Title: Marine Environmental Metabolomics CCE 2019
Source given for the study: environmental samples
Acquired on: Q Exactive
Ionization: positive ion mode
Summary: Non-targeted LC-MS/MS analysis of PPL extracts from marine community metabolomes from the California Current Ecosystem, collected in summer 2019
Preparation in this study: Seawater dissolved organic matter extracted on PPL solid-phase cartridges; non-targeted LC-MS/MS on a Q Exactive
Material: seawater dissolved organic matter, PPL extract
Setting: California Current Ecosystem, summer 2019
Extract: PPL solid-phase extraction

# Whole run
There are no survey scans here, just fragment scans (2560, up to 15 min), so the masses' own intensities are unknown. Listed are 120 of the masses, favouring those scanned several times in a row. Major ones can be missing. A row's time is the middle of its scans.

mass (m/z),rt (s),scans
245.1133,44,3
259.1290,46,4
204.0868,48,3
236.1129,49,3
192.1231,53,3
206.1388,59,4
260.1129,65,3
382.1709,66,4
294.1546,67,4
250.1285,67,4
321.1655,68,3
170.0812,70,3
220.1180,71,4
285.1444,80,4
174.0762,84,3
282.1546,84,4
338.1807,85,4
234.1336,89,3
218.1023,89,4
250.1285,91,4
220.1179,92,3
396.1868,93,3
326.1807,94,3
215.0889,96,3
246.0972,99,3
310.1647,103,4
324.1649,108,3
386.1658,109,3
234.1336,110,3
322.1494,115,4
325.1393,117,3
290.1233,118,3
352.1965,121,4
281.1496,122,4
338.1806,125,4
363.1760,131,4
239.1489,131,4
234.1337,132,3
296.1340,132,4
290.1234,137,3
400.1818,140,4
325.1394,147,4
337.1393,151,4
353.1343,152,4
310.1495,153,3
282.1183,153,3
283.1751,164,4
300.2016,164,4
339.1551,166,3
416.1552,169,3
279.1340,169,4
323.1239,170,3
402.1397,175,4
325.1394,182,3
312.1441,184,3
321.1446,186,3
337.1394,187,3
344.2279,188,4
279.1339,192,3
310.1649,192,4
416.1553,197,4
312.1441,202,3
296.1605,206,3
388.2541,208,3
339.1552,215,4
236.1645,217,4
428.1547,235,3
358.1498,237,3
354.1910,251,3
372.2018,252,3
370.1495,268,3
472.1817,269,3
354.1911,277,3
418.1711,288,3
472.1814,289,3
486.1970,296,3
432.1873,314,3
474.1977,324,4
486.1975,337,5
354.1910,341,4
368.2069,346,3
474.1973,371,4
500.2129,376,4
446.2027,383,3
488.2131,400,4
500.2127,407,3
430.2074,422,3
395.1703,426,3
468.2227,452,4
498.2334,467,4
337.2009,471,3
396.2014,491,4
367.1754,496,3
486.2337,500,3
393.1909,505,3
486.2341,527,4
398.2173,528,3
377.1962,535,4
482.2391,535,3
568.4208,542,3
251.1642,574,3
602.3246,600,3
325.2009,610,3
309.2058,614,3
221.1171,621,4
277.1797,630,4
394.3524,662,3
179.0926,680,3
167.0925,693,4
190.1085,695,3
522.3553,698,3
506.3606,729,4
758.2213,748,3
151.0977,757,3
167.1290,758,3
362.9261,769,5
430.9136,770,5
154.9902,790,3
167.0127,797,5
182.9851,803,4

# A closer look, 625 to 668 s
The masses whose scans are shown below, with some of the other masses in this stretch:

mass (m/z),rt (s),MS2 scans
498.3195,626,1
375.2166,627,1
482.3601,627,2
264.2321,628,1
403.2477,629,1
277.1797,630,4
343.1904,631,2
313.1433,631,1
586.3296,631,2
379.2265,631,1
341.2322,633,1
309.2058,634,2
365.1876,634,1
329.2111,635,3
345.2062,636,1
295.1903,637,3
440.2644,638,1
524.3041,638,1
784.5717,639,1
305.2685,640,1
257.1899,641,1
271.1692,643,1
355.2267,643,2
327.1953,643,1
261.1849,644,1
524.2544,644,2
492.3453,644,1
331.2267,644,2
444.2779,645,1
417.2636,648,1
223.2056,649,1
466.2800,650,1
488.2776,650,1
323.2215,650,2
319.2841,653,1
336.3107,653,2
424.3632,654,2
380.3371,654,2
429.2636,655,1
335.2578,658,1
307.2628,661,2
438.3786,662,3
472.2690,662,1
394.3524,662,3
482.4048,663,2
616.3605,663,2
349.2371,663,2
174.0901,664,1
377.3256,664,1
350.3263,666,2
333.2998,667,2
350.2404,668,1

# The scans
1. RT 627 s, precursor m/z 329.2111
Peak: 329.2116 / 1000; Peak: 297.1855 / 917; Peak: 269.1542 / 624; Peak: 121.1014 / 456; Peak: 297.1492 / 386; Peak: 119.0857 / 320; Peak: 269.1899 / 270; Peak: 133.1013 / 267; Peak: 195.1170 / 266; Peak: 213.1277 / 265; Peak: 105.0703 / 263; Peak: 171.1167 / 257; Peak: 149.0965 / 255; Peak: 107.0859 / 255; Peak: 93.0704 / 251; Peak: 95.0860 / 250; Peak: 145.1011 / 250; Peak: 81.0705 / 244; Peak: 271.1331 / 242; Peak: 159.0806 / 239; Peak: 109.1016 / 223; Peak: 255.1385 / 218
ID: Ion formula C21H29O3+; adduct and structure open. Confidence 1.00.
Annotated peaks:
- 81.0705 C6H9+
- 93.0704 C7H9+
- 95.0860 C7H11+
- 105.0703 C8H9+
- 107.0859 C8H11+
- 109.1016 C8H13+
- 119.0857 C9H11+
- 121.1014 C9H13+
- 133.1013 C10H13+
- 145.1011 C11H13+
- 149.0965 C10H13O+
- 159.0806 C11H11O+
- 171.1167 C13H15+
- 195.1170 C15H15+
- 213.1277 C15H17O+
- 255.1385 C17H19O2+ (loss of C4H10O)
- 269.1542 C18H21O2+ (loss of C3H8O)
- 269.1899 C19H25O+ (loss of C2H4O2)
- 271.1331 C17H19O3+ (loss of C4H10)
- 297.1855 C20H25O2+ (loss of CH4O)
- 329.2116 C21H29O3+ precursor

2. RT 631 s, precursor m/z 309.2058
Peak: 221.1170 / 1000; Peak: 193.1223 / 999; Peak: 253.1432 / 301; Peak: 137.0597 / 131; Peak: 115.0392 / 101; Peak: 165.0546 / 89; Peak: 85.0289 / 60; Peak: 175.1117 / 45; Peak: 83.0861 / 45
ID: Ion C18H29O4+, likely [M+H]+ of C18H28O4; structure open. Confidence 0.98.
Annotated peaks:
- 83.0861 C6H11+
- 85.0289 C4H5O2+
- 115.0392 C5H7O3+
- 137.0597 C8H9O2+
- 165.0546 C9H9O3+
- 175.1117 C12H15O+
- 193.1223 C12H17O2+
- 221.1170 C13H17O3+ (loss of C5H12O)
- 253.1432 C14H21O4+ (loss of C4H8)

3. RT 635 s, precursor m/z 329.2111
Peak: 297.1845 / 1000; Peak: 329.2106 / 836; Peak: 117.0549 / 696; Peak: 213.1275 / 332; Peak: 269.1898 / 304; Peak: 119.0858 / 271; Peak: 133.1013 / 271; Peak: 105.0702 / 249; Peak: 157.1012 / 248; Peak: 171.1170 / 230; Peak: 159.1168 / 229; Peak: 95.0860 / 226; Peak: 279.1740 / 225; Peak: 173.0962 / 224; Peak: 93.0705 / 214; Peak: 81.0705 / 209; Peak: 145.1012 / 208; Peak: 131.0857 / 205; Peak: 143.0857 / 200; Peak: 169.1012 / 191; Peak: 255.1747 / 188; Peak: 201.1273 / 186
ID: Ion formula C21H29O3+; adduct and structure open. Confidence 1.00.
Annotated peaks:
- 81.0705 C6H9+
- 93.0705 C7H9+
- 95.0860 C7H11+
- 105.0702 C8H9+
- 117.0549 C5H9O3+
- 119.0858 C9H11+
- 131.0857 C10H11+
- 133.1013 C10H13+
- 143.0857 C11H11+
- 145.1012 C11H13+
- 157.1012 C12H13+
- 159.1168 C12H15+
- 169.1012 C13H13+
- 171.1170 C13H15+
- 173.0962 C12H13O+
- 201.1273 C14H17O+
- 213.1275 C15H17O+
- 255.1747 C18H23O+ (loss of C3H6O2)
- 269.1898 C19H25O+ (loss of C2H4O2)
- 279.1740 C20H23O+
- 329.2106 C21H29O3+ precursor

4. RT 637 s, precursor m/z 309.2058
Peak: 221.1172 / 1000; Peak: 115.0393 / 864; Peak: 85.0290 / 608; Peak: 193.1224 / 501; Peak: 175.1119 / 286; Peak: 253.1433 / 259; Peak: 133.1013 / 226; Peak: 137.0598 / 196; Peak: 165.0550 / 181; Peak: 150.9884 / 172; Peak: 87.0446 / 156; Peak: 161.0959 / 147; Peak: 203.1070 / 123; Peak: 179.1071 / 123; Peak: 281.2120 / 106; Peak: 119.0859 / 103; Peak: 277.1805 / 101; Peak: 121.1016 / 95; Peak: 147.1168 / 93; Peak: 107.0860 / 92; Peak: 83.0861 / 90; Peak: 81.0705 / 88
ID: Ion formula C18H29O4+; adduct and structure open. Confidence 1.00.
Annotated peaks:
- 81.0705 C6H9+
- 83.0861 C6H11+
- 85.0290 C4H5O2+
- 87.0446 C4H7O2+
- 107.0860 C8H11+
- 115.0393 C5H7O3+
- 119.0859 C9H11+
- 121.1016 C9H13+
- 133.1013 C10H13+
- 137.0598 C8H9O2+
- 147.1168 C11H15+
- 161.0959 C11H13O+
- 165.0550 C9H9O3+
- 175.1119 C12H15O+
- 179.1071 C11H15O2+
- 193.1224 C12H17O2+
- 221.1172 C13H17O3+ (loss of C5H12O)
- 253.1433 C14H21O4+ (loss of C4H8)
- 277.1805 C17H25O3+ (loss of CH4O)
- 281.2120 C17H29O3+ (loss of CO)

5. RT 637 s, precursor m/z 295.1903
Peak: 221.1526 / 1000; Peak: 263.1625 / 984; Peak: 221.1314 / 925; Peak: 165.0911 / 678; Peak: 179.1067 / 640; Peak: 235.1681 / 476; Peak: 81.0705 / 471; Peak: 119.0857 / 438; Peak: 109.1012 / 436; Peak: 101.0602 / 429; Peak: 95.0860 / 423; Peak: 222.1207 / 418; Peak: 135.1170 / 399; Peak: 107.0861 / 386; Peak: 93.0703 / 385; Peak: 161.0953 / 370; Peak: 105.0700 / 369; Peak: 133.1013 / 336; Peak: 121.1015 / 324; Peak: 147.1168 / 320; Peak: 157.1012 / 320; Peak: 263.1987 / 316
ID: Ion C17H27O4+, likely [M+H]+ of C17H26O4; structure open.

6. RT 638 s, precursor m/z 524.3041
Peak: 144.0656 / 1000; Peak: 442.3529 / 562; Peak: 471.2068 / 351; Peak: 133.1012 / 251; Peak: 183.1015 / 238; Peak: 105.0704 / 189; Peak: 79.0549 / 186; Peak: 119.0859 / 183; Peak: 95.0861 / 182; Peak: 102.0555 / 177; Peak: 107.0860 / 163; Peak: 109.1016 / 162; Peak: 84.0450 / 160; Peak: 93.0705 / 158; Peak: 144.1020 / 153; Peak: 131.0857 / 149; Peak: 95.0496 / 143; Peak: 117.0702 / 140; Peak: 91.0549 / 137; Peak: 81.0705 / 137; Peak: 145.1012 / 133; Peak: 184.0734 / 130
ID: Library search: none. No formula scored well. Fragments with one fitting formula: 145.1012 C11H13+, 144.0656 C6H10NO3+, 133.1012 C10H13+, 131.0857 C10H11+, 119.0859 C9H11+, 117.0702 C9H9+, 109.1016 C8H13+, 107.0860 C8H11+, 105.0704 C8H9+, 102.0555 C4H8NO2+, 95.0861 C7H11+, 95.0496 C6H7O+, 93.0705 C7H9+, 91.0549 C7H7+, 84.0450 C4H6NO+, 81.0705 C6H9+, 79.0549 C6H7+. Possible markers: 84.0450 (glutamate or glutamine fragment).

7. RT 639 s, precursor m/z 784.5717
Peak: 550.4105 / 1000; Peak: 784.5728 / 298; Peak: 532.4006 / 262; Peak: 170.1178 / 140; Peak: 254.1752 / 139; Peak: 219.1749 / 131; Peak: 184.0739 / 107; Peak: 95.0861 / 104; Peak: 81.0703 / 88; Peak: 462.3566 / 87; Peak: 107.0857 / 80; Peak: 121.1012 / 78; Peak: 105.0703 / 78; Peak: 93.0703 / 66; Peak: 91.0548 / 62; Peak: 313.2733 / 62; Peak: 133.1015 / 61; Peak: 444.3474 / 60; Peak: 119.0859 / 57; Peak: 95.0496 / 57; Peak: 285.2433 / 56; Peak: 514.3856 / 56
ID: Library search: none. No formula scored well. Fragments with one fitting formula: 133.1015 C10H13+, 121.1012 C9H13+, 119.0859 C9H11+, 107.0857 C8H11+, 105.0703 C8H9+, 95.0861 C7H11+, 95.0496 C6H7O+, 93.0703 C7H9+, 91.0548 C7H7+, 81.0703 C6H9+.

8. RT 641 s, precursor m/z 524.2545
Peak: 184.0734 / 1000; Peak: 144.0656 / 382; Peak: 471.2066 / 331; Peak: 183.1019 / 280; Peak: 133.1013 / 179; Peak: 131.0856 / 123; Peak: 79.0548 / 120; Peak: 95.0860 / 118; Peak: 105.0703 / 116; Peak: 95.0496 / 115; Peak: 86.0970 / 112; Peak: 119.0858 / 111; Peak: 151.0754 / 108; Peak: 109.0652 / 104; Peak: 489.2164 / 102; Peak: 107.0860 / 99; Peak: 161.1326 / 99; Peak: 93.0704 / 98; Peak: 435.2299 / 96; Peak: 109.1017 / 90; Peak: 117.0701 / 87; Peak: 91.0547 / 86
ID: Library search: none. Ranked ion formulas (unconfirmed): C32H34N3O4+, score 0.32. Fragments with one fitting formula: 161.1326 C12H17+, 144.0656 C6H10NO3+, 133.1013 C10H13+, 131.0856 C10H11+, 119.0858 C9H11+, 117.0701 C9H9+, 109.1017 C8H13+, 109.0652 C7H9O+, 107.0860 C8H11+, 105.0703 C8H9+, 95.0860 C7H11+, 95.0496 C6H7O+, 93.0704 C7H9+, 91.0547 C7H7+, 86.0970 C5H12N+, 79.0548 C6H7+.

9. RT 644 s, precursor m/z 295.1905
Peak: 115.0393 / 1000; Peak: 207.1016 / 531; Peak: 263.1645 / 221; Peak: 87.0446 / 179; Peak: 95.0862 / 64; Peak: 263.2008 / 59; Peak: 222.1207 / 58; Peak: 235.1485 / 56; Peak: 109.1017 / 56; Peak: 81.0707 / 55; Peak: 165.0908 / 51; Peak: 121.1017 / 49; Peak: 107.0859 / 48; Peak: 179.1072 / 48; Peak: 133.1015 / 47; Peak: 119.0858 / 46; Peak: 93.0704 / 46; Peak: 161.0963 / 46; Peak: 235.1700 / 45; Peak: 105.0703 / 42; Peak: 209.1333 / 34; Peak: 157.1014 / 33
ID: Ion C17H27O4+, likely [M+H]+ of C17H26O4; structure open. Confidence 0.74.
Annotated peaks:
- 81.0707 C6H9+
- 87.0446 C4H7O2+
- 93.0704 C7H9+
- 95.0862 C7H11+
- 105.0703 C8H9+
- 107.0859 C8H11+
- 109.1017 C8H13+
- 115.0393 C5H7O3+
- 119.0858 C9H11+
- 121.1017 C9H13+
- 133.1015 C10H13+
- 161.0963 C11H13O+
- 165.0908 C10H13O2+
- 179.1072 C11H15O2+
- 207.1016 C12H15O3+ (loss of C5H12O)
- 235.1700 C15H23O2+ (loss of C2H4O2)
- 263.1645 C16H23O3+ (loss of CH4O)

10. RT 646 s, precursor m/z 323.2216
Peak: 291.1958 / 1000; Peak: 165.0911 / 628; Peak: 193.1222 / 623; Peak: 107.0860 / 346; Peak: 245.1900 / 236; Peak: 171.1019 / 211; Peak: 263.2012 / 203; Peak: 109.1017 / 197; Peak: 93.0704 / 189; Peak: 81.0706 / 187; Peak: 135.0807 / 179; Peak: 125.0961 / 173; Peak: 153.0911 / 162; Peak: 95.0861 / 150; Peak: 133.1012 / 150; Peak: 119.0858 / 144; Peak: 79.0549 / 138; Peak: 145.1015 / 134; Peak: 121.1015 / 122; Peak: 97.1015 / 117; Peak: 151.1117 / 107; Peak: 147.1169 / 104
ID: Ion C19H31O4+, likely [M+H]+ of C19H30O4; structure open. Confidence 0.95.
Annotated peaks:
- 79.0549 C6H7+
- 81.0706 C6H9+
- 93.0704 C7H9+
- 95.0861 C7H11+
- 97.1015 C7H13+
- 107.0860 C8H11+
- 109.1017 C8H13+
- 119.0858 C9H11+
- 121.1015 C9H13+
- 125.0961 C8H13O+
- 133.1012 C10H13+
- 135.0807 C9H11O+
- 145.1015 C11H13+
- 147.1169 C11H15+
- 151.1117 C10H15O+
- 153.0911 C9H13O2+
- 165.0911 C10H13O2+
- 171.1019 C9H15O3+
- 193.1222 C12H17O2+
- 245.1900 C17H25O+ (loss of C2H6O3)
- 263.2012 C17H27O2+ (loss of C2H4O2)
- 291.1958 C18H27O3+ (loss of CH4O)

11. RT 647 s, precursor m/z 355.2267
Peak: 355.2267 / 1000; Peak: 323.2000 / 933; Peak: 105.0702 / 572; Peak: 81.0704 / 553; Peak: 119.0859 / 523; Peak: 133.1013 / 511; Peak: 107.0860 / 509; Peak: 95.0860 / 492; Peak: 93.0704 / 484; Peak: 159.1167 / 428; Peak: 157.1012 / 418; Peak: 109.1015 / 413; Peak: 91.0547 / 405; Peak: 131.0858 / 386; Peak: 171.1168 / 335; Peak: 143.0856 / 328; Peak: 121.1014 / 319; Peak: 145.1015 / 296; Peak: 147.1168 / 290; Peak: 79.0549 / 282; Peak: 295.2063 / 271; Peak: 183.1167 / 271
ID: Ion formula C23H31O3+; adduct and structure open. Confidence 1.00.
Annotated peaks:
- 79.0549 C6H7+
- 81.0704 C6H9+
- 91.0547 C7H7+
- 93.0704 C7H9+
- 95.0860 C7H11+
- 105.0702 C8H9+
- 107.0860 C8H11+
- 109.1015 C8H13+
- 119.0859 C9H11+
- 121.1014 C9H13+
- 131.0858 C10H11+
- 133.1013 C10H13+
- 143.0856 C11H11+
- 145.1015 C11H13+
- 147.1168 C11H15+
- 157.1012 C12H13+
- 159.1167 C12H15+
- 171.1168 C13H15+
- 183.1167 C14H15+
- 295.2063 C21H27O+ (loss of C2H4O2)
- 355.2267 C23H31O3+ precursor

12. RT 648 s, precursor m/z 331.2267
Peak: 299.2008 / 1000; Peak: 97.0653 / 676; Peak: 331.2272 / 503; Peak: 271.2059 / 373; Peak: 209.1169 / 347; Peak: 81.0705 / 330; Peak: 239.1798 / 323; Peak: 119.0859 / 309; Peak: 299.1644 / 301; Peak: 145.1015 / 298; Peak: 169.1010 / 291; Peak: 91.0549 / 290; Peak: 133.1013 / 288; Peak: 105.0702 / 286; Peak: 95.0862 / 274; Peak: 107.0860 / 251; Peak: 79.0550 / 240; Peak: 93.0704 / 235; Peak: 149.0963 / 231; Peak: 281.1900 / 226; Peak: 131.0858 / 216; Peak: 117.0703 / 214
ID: Ion formula C21H31O3+; adduct and structure open. Confidence 1.00.
Annotated peaks:
- 79.0550 C6H7+
- 81.0705 C6H9+
- 91.0549 C7H7+
- 93.0704 C7H9+
- 95.0862 C7H11+
- 97.0653 C6H9O+
- 105.0702 C8H9+
- 107.0860 C8H11+
- 117.0703 C9H9+
- 119.0859 C9H11+
- 131.0858 C10H11+
- 133.1013 C10H13+
- 145.1015 C11H13+
- 149.0963 C10H13O+
- 169.1010 C13H13+
- 239.1798 C18H23+ (loss of C3H8O3)
- 271.2059 C19H27O+ (loss of C2H4O2)
- 281.1900 C20H25O+
- 299.2008 C20H27O2+ (loss of CH4O)
- 331.2272 C21H31O3+ precursor

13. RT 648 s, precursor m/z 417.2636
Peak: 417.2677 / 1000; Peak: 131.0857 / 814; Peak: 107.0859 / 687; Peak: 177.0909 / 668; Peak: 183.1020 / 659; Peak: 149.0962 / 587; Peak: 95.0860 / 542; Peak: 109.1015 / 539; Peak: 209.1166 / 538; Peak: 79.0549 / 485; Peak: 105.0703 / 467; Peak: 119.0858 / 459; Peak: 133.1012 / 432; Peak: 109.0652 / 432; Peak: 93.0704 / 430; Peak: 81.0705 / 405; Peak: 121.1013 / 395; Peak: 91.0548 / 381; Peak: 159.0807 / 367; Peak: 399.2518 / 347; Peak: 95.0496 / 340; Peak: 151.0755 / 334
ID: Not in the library, but it fragments like Bufalin (CC12CCC(O)CC1CCC1C2CCC2(C)C(c3ccc(=O)oc3)CCC12O) offset by +30.0106 = +CH2O. 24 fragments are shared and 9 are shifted. That gives C25H36O5 ([M+H]+). Treat the relationship as a lead only.
Annotated peaks:
- 79.0549 C6H7+
- 81.0705 C6H9+
- 91.0548 C7H7+
- 93.0704 C7H9+
- 95.0496 C6H7O+
- 95.0860 C7H11+
- 105.0703 C8H9+
- 107.0859 C8H11+
- 109.0652 C7H9O+
- 109.1015 C8H13+
- 119.0858 C9H11+
- 121.1013 C9H13+
- 131.0857 C10H11+
- 133.1012 C10H13+
- 149.0962 C10H13O+
- 151.0755 C9H11O2+
- 159.0807 C11H11O+
- 177.0909 C11H13O2+
- 417.2677 C25H37O5+ precursor

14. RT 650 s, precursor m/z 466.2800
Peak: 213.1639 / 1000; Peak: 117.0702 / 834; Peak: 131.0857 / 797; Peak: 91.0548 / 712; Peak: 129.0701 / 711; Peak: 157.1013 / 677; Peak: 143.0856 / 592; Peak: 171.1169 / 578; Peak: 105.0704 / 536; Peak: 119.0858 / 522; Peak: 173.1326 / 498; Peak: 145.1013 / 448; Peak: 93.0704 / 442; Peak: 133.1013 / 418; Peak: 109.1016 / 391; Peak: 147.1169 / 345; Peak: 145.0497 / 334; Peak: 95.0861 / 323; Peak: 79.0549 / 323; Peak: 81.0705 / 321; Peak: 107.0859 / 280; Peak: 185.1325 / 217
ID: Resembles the [M+NH4]+ spectrum of Gelomulide O (CC(=O)OC1CC(OC(C)=O)C2(C)C(CCC34OC3C3=C(C)C(=O)OC3CC42)C1(C)C, m/z 450.2486); the precursor differs by +CH4. 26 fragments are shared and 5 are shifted. Ion C25H40NO7+, neutral C25H36O7. The formula is firmer than the structure.
Annotated peaks:
- 79.0549 C6H7+
- 81.0705 C6H9+
- 91.0548 C7H7+
- 93.0704 C7H9+
- 95.0861 C7H11+
- 105.0704 C8H9+
- 107.0859 C8H11+
- 109.1016 C8H13+
- 117.0702 C9H9+
- 119.0858 C9H11+
- 129.0701 C10H9+
- 131.0857 C10H11+
- 133.1013 C10H13+
- 143.0856 C11H11+
- 145.1013 C11H13+
- 147.1169 C11H15+
- 157.1013 C12H13+
- 171.1169 C13H15+
- 173.1326 C13H17+
- 185.1325 C14H17+
- 213.1639 C16H21+

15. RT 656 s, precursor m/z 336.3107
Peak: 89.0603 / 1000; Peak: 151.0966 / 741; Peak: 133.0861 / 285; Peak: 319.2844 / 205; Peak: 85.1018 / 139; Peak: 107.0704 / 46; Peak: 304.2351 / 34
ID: Likely Triethylene Glycol Monododecyl Ether, CCCCCCCCCCCCOCCOCCOCCO or a close isomer (C18H38O4, [M+NH4]+). Confidence 0.72. Class: Organooxygen compounds.
Annotated peaks:
- 85.1018 C6H13+
- 107.0704 C4H11O3+
- 151.0966 C6H15O4+
- 319.2844 C18H39O4+ (loss of NH3)

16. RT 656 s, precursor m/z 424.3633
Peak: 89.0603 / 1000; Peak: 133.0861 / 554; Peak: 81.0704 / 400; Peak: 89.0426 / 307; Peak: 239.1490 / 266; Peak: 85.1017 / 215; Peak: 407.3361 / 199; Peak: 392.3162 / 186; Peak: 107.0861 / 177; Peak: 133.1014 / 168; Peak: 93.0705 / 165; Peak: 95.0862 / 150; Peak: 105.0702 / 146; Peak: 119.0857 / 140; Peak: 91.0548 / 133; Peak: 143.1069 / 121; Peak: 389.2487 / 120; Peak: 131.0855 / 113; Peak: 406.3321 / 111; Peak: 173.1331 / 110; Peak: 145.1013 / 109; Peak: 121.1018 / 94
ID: Likely Laureth-5, CCCCCCCCCCCCOCCOCCOCCOCCOCCO or a close isomer (C22H46O6, [M+NH4]+). Confidence 0.80.
Annotated peaks:
- 81.0704 C6H9+
- 85.1017 C6H13+
- 91.0548 C7H7+
- 93.0705 C7H9+
- 95.0862 C7H11+
- 105.0702 C8H9+
- 107.0861 C8H11+
- 119.0857 C9H11+
- 121.1018 C9H13+
- 131.0855 C10H11+
- 133.1014 C10H13+
- 143.1069 C8H15O2+
- 145.1013 C11H13+
- 173.1331 C13H17+
- 239.1490 C10H23O6+

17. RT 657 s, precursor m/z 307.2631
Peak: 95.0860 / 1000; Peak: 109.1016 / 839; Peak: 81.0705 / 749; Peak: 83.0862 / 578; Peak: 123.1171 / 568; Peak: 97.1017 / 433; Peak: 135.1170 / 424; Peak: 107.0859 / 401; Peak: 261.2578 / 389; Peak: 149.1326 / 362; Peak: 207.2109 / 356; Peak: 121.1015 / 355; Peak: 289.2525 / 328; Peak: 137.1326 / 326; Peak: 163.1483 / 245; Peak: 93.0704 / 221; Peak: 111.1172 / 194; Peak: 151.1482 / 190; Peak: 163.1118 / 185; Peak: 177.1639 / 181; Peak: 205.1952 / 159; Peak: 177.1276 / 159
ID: Ion formula C20H35O2+; adduct and structure open. Confidence 1.00.
Annotated peaks:
- 81.0705 C6H9+
- 83.0862 C6H11+
- 93.0704 C7H9+
- 95.0860 C7H11+
- 97.1017 C7H13+
- 107.0859 C8H11+
- 109.1016 C8H13+
- 111.1172 C8H15+
- 121.1015 C9H13+
- 123.1171 C9H15+
- 135.1170 C10H15+
- 137.1326 C10H17+
- 149.1326 C11H17+
- 151.1482 C11H19+
- 163.1118 C11H15O+
- 163.1483 C12H19+
- 177.1276 C12H17O+
- 177.1639 C13H21+
- 205.1952 C15H25+
- 207.2109 C15H27+
- 261.2578 C19H33+ (loss of CH2O2)
- 289.2525 C20H33O+ (loss of H2O)

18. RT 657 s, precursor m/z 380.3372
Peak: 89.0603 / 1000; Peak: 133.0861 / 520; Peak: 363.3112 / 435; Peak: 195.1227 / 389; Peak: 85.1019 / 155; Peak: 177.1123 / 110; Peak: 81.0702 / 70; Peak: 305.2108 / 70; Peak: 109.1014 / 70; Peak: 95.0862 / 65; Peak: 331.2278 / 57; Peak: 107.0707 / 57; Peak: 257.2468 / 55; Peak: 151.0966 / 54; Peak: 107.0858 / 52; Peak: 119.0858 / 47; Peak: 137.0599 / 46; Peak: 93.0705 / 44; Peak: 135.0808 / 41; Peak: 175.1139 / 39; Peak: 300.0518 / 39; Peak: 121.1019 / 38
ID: Likely 3,6,9,12-Tetraoxatetracosan-1-ol, CCCCCCCCCCCCOCCOCCOCCOCCO or a close isomer (C20H42O5, [M+NH4]+). Confidence 0.80.
Annotated peaks:
- 81.0702 C6H9+
- 85.1019 C6H13+
- 93.0705 C7H9+
- 95.0862 C7H11+
- 107.0707 C4H11O3+
- 107.0858 C8H11+
- 109.1014 C8H13+
- 119.0858 C9H11+
- 135.0808 C9H11O+
- 151.0966 C6H15O4+
- 195.1227 C8H19O5+
- 363.3112 C20H43O5+ (loss of NH3)

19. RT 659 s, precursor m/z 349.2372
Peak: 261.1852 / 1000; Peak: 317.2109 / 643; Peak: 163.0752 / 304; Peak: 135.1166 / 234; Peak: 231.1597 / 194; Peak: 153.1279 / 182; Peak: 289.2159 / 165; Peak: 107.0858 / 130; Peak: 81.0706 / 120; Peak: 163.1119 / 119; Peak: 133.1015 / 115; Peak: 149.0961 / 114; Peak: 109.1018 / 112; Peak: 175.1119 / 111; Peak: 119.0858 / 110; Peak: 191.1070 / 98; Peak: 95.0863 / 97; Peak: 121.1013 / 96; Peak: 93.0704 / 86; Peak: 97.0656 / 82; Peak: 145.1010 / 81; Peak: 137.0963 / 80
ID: Ion C21H33O4+, likely [M+H]+ of C21H32O4; structure open. Confidence 0.88.
Annotated peaks:
- 81.0706 C6H9+
- 93.0704 C7H9+
- 95.0863 C7H11+
- 97.0656 C6H9O+
- 107.0858 C8H11+
- 109.1018 C8H13+
- 119.0858 C9H11+
- 121.1013 C9H13+
- 133.1015 C10H13+
- 135.1166 C10H15+
- 137.0963 C9H13O+
- 145.1010 C11H13+
- 149.0961 C10H13O+
- 153.1279 C10H17O+
- 163.0752 C10H11O2+
- 163.1119 C11H15O+
- 175.1119 C12H15O+
- 191.1070 C12H15O2+
- 231.1597 C12H23O4+
- 261.1852 C17H25O2+ (loss of C4H8O2)
- 289.2159 C19H29O2+ (loss of C2H4O2)
- 317.2109 C20H29O3+ (loss of CH4O)

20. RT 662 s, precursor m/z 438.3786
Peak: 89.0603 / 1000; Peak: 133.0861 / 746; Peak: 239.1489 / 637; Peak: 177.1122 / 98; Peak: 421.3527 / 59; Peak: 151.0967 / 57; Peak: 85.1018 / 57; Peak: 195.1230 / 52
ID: Ion C23H52NO6+, likely [M+NH4]+ of C23H48O6; structure open. Confidence 0.94.
Annotated peaks:
- 85.1018 C6H13+
- 151.0967 C6H15O4+
- 195.1230 C8H19O5+
- 239.1489 C10H23O6+
- 421.3527 C23H49O6+ (loss of NH3)
Structure candidates for C23H48O6 [M+NH4]+, most likely first:
- 2-[2-[2-[2-(2-tridecoxyethoxy)ethoxy]ethoxy]ethoxy]ethanol, CCCCCCCCCCCCCOCCOCCOCCOCCOCCO (0.22)
- CCCCCCCCCCCC(C)OCCOCCOCCOCCOCCO (in silico) (0.05)
- something else (0.73)

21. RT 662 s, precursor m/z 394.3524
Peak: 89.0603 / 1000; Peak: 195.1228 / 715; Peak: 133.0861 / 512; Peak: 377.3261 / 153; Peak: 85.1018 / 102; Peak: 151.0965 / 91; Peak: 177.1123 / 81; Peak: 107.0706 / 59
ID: Ion C21H48NO5+, likely [M+NH4]+ of C21H44O5; structure open. Confidence 0.97. Class: Organooxygen compounds.
Annotated peaks:
- 85.1018 C6H13+
- 107.0706 C4H11O3+
- 151.0965 C6H15O4+
- 195.1228 C8H19O5+
- 377.3261 C21H45O5+ (loss of NH3)
Structure candidates for C21H44O5 [M+NH4]+, most likely first:
- 2-[2-[2-(2-tridecoxyethoxy)ethoxy]ethoxy]ethanol, CCCCCCCCCCCCCOCCOCCOCCOCCO (0.13)
- 2-[2-[2-(2-tridecan-7-yloxyethoxy)ethoxy]ethoxy]ethanol, CCCCCCC(CCCCCC)OCCOCCOCCOCCO (0.06)
- CCCCCCCCCCCC(C)OCCOCCOCCOCCO (in silico) (0.04)
- something else (0.77)

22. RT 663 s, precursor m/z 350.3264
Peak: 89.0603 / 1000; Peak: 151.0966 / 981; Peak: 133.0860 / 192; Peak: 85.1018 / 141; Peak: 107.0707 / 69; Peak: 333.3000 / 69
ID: Tentatively 2-[2-(2-tridecoxyethoxy)ethoxy]ethanol, CCCCCCCCCCCCCOCCOCCOCCO or a related isomer (C19H40O4, [M+NH4]+). Confidence 0.53. Class: Organooxygen compounds.
Annotated peaks:
- 85.1018 C6H13+
- 107.0707 C4H11O3+
- 151.0966 C6H15O4+
- 333.3000 C19H41O4+ (loss of NH3)
Structure candidates for C19H40O4 [M+NH4]+, most likely first:
- 2-[2-(2-tridecoxyethoxy)ethoxy]ethanol, CCCCCCCCCCCCCOCCOCCOCCO (0.47)
- something else (0.53)

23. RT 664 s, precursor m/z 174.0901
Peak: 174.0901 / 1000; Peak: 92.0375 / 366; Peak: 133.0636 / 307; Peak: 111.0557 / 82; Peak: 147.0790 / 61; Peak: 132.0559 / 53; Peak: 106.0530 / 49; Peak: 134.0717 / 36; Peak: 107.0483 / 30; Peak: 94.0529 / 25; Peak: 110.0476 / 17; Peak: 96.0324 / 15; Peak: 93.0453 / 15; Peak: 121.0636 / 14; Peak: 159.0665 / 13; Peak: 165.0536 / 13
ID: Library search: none. No formula scored well. Neutral losses: HCN to 147.0790. Fragments with one fitting formula: 134.0717 C7H8N3+, 132.0559 C7H6N3+.

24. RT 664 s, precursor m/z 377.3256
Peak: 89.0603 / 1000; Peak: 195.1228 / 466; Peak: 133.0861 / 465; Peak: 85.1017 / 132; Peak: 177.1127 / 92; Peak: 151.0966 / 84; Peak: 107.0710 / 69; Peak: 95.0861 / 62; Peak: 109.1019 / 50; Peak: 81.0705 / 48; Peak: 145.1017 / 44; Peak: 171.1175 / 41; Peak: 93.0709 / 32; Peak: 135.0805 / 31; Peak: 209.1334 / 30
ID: Comes out with scan 21, and together they fit one molecule, C21H44O5, as [M+NH4]+ there and [M+H]+ here. Tentatively 2-[2-[2-(2-tridecoxyethoxy)ethoxy]ethoxy]ethanol, CCCCCCCCCCCCCOCCOCCOCCOCCO or a related isomer (C21H44O5, [M+H]+). Confidence 0.60.
Annotated peaks:
- 81.0705 C6H9+
- 85.1017 C6H13+
- 95.0861 C7H11+
- 107.0710 C4H11O3+
- 109.1019 C8H13+
- 145.1017 C11H13+
- 151.0966 C6H15O4+
- 195.1228 C8H19O5+

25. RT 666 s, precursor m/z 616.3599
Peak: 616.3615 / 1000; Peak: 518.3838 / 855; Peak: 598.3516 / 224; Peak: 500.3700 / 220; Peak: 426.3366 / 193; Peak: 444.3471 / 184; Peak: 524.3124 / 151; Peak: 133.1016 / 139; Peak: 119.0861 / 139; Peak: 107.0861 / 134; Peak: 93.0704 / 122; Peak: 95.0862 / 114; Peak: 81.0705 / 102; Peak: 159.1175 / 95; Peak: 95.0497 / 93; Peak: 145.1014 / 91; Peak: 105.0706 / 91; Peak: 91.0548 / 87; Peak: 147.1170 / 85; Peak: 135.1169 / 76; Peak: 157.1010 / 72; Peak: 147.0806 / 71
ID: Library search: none. Ranked ion formulas (unconfirmed): C31H55NO9P+, score 0.69; C29H56NNaO9P+, score 0.12. The first would be C31H54NO9P as [M+H]+. Assuming C31H55NO9P+: assigned product ions: 598.3516 C31H53NO8P+, 518.3838 C31H52NO5+, 444.3471 C28H46NO3+, 159.1175 C12H15+, 157.1010 C12H13+, 147.1170 C11H15+, 147.0806 C10H11O+, 145.1014 C11H13+, 135.1169 C10H15+, 133.1016 C10H13+, 119.0861 C9H11+, 107.0861 C8H11+, 105.0706 C8H9+, 95.0862 C7H11+, 95.0497 C6H7O+, 93.0704 C7H9+, 91.0548 C7H7+, 81.0705 C6H9+. Neutral losses: H2O to 598.3516, H3PO4 to 518.3838.

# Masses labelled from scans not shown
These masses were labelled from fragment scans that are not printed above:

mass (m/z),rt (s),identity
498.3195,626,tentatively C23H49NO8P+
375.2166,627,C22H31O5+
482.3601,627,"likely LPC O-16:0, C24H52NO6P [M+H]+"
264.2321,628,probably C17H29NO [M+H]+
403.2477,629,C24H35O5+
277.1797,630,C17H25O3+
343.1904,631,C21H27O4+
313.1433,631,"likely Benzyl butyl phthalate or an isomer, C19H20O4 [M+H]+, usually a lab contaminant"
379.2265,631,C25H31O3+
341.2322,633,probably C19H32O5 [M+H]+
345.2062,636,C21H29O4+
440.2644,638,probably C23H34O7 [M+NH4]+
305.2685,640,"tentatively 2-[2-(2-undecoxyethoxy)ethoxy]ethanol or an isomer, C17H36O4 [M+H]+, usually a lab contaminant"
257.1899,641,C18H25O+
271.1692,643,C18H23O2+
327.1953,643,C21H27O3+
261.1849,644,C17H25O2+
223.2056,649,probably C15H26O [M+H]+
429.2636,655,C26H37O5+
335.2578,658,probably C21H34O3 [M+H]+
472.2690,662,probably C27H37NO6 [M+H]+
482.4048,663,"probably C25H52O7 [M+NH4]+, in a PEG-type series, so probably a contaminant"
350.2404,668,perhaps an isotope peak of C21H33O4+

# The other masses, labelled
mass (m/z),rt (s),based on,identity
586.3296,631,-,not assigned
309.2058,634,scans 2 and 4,probably C18H28O4 [M+H]+
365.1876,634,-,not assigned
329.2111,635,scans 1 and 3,C21H29O3+
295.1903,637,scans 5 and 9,probably C17H26O4 [M+H]+
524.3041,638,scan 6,not assigned
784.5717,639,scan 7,not assigned
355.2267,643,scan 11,C23H31O3+
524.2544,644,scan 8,not assigned
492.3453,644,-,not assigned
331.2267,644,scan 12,C21H31O3+
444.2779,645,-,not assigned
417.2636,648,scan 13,probably C25H36O5 [M+H]+
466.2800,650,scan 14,probably C25H36O7 [M+NH4]+
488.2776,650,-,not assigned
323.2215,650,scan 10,probably C19H30O4 [M+H]+
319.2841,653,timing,"probably [M+H]+ of the molecule that gives 336.3107 (likely Triethylene Glycol Monododecyl Ether or an isomer), usually a lab contaminant"
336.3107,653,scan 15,"likely Triethylene Glycol Monododecyl Ether or an isomer, C18H38O4 [M+NH4]+, usually a lab contaminant"
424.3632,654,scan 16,"likely Laureth-5 or an isomer, C22H46O6 [M+NH4]+, usually a lab contaminant"
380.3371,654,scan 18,"likely 3,6,9,12-Tetraoxatetracosan-1-ol or an isomer, C20H42O5 [M+NH4]+, usually a lab contaminant"
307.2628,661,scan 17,C20H35O2+
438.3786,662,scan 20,"probably C23H48O6 [M+NH4]+, in a PEG-type series, so probably a contaminant"
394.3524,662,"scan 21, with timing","probably [M+NH4]+ of the molecule that gives 377.3256 (C21H44O5), usually a lab contaminant"
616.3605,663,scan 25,not assigned
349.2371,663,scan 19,probably C21H32O4 [M+H]+
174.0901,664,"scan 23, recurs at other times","not assigned (perhaps background, or a peak's tail)"
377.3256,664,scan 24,"tentatively 2-[2-[2-(2-tridecoxyethoxy)ethoxy]ethoxy]ethanol or an isomer, C21H44O5 [M+H]+, usually a lab contaminant"
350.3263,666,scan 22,"tentatively 2-[2-(2-tridecoxyethoxy)ethoxy]ethanol or an isomer, C19H40O4 [M+NH4]+, usually a lab contaminant"
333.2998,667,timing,"probably [M+H]+ of the molecule that gives 350.3263 (tentatively 2-[2-(2-tridecoxyethoxy)ethoxy]ethanol or an isomer), usually a lab contaminant"

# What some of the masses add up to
- At 653 s, 2 masses probably come from one molecule, likely Triethylene Glycol Monododecyl Ether or an isomer (C18H38O4), usually a lab contaminant: 336.3107 [M+NH4]+ and 319.2841 [M+H]+.
- At 664 s, 2 masses probably come from one molecule, tentatively 2-[2-[2-(2-tridecoxyethoxy)ethoxy]ethoxy]ethanol or an isomer (C21H44O5), usually a lab contaminant: 377.3256 [M+H]+ and 394.3524 [M+NH4]+.
- At 666 s, 2 masses probably come from one molecule, tentatively 2-[2-(2-tridecoxyethoxy)ethoxy]ethanol or an isomer (C19H40O4), usually a lab contaminant: 350.3263 [M+NH4]+ and 333.2998 [M+H]+.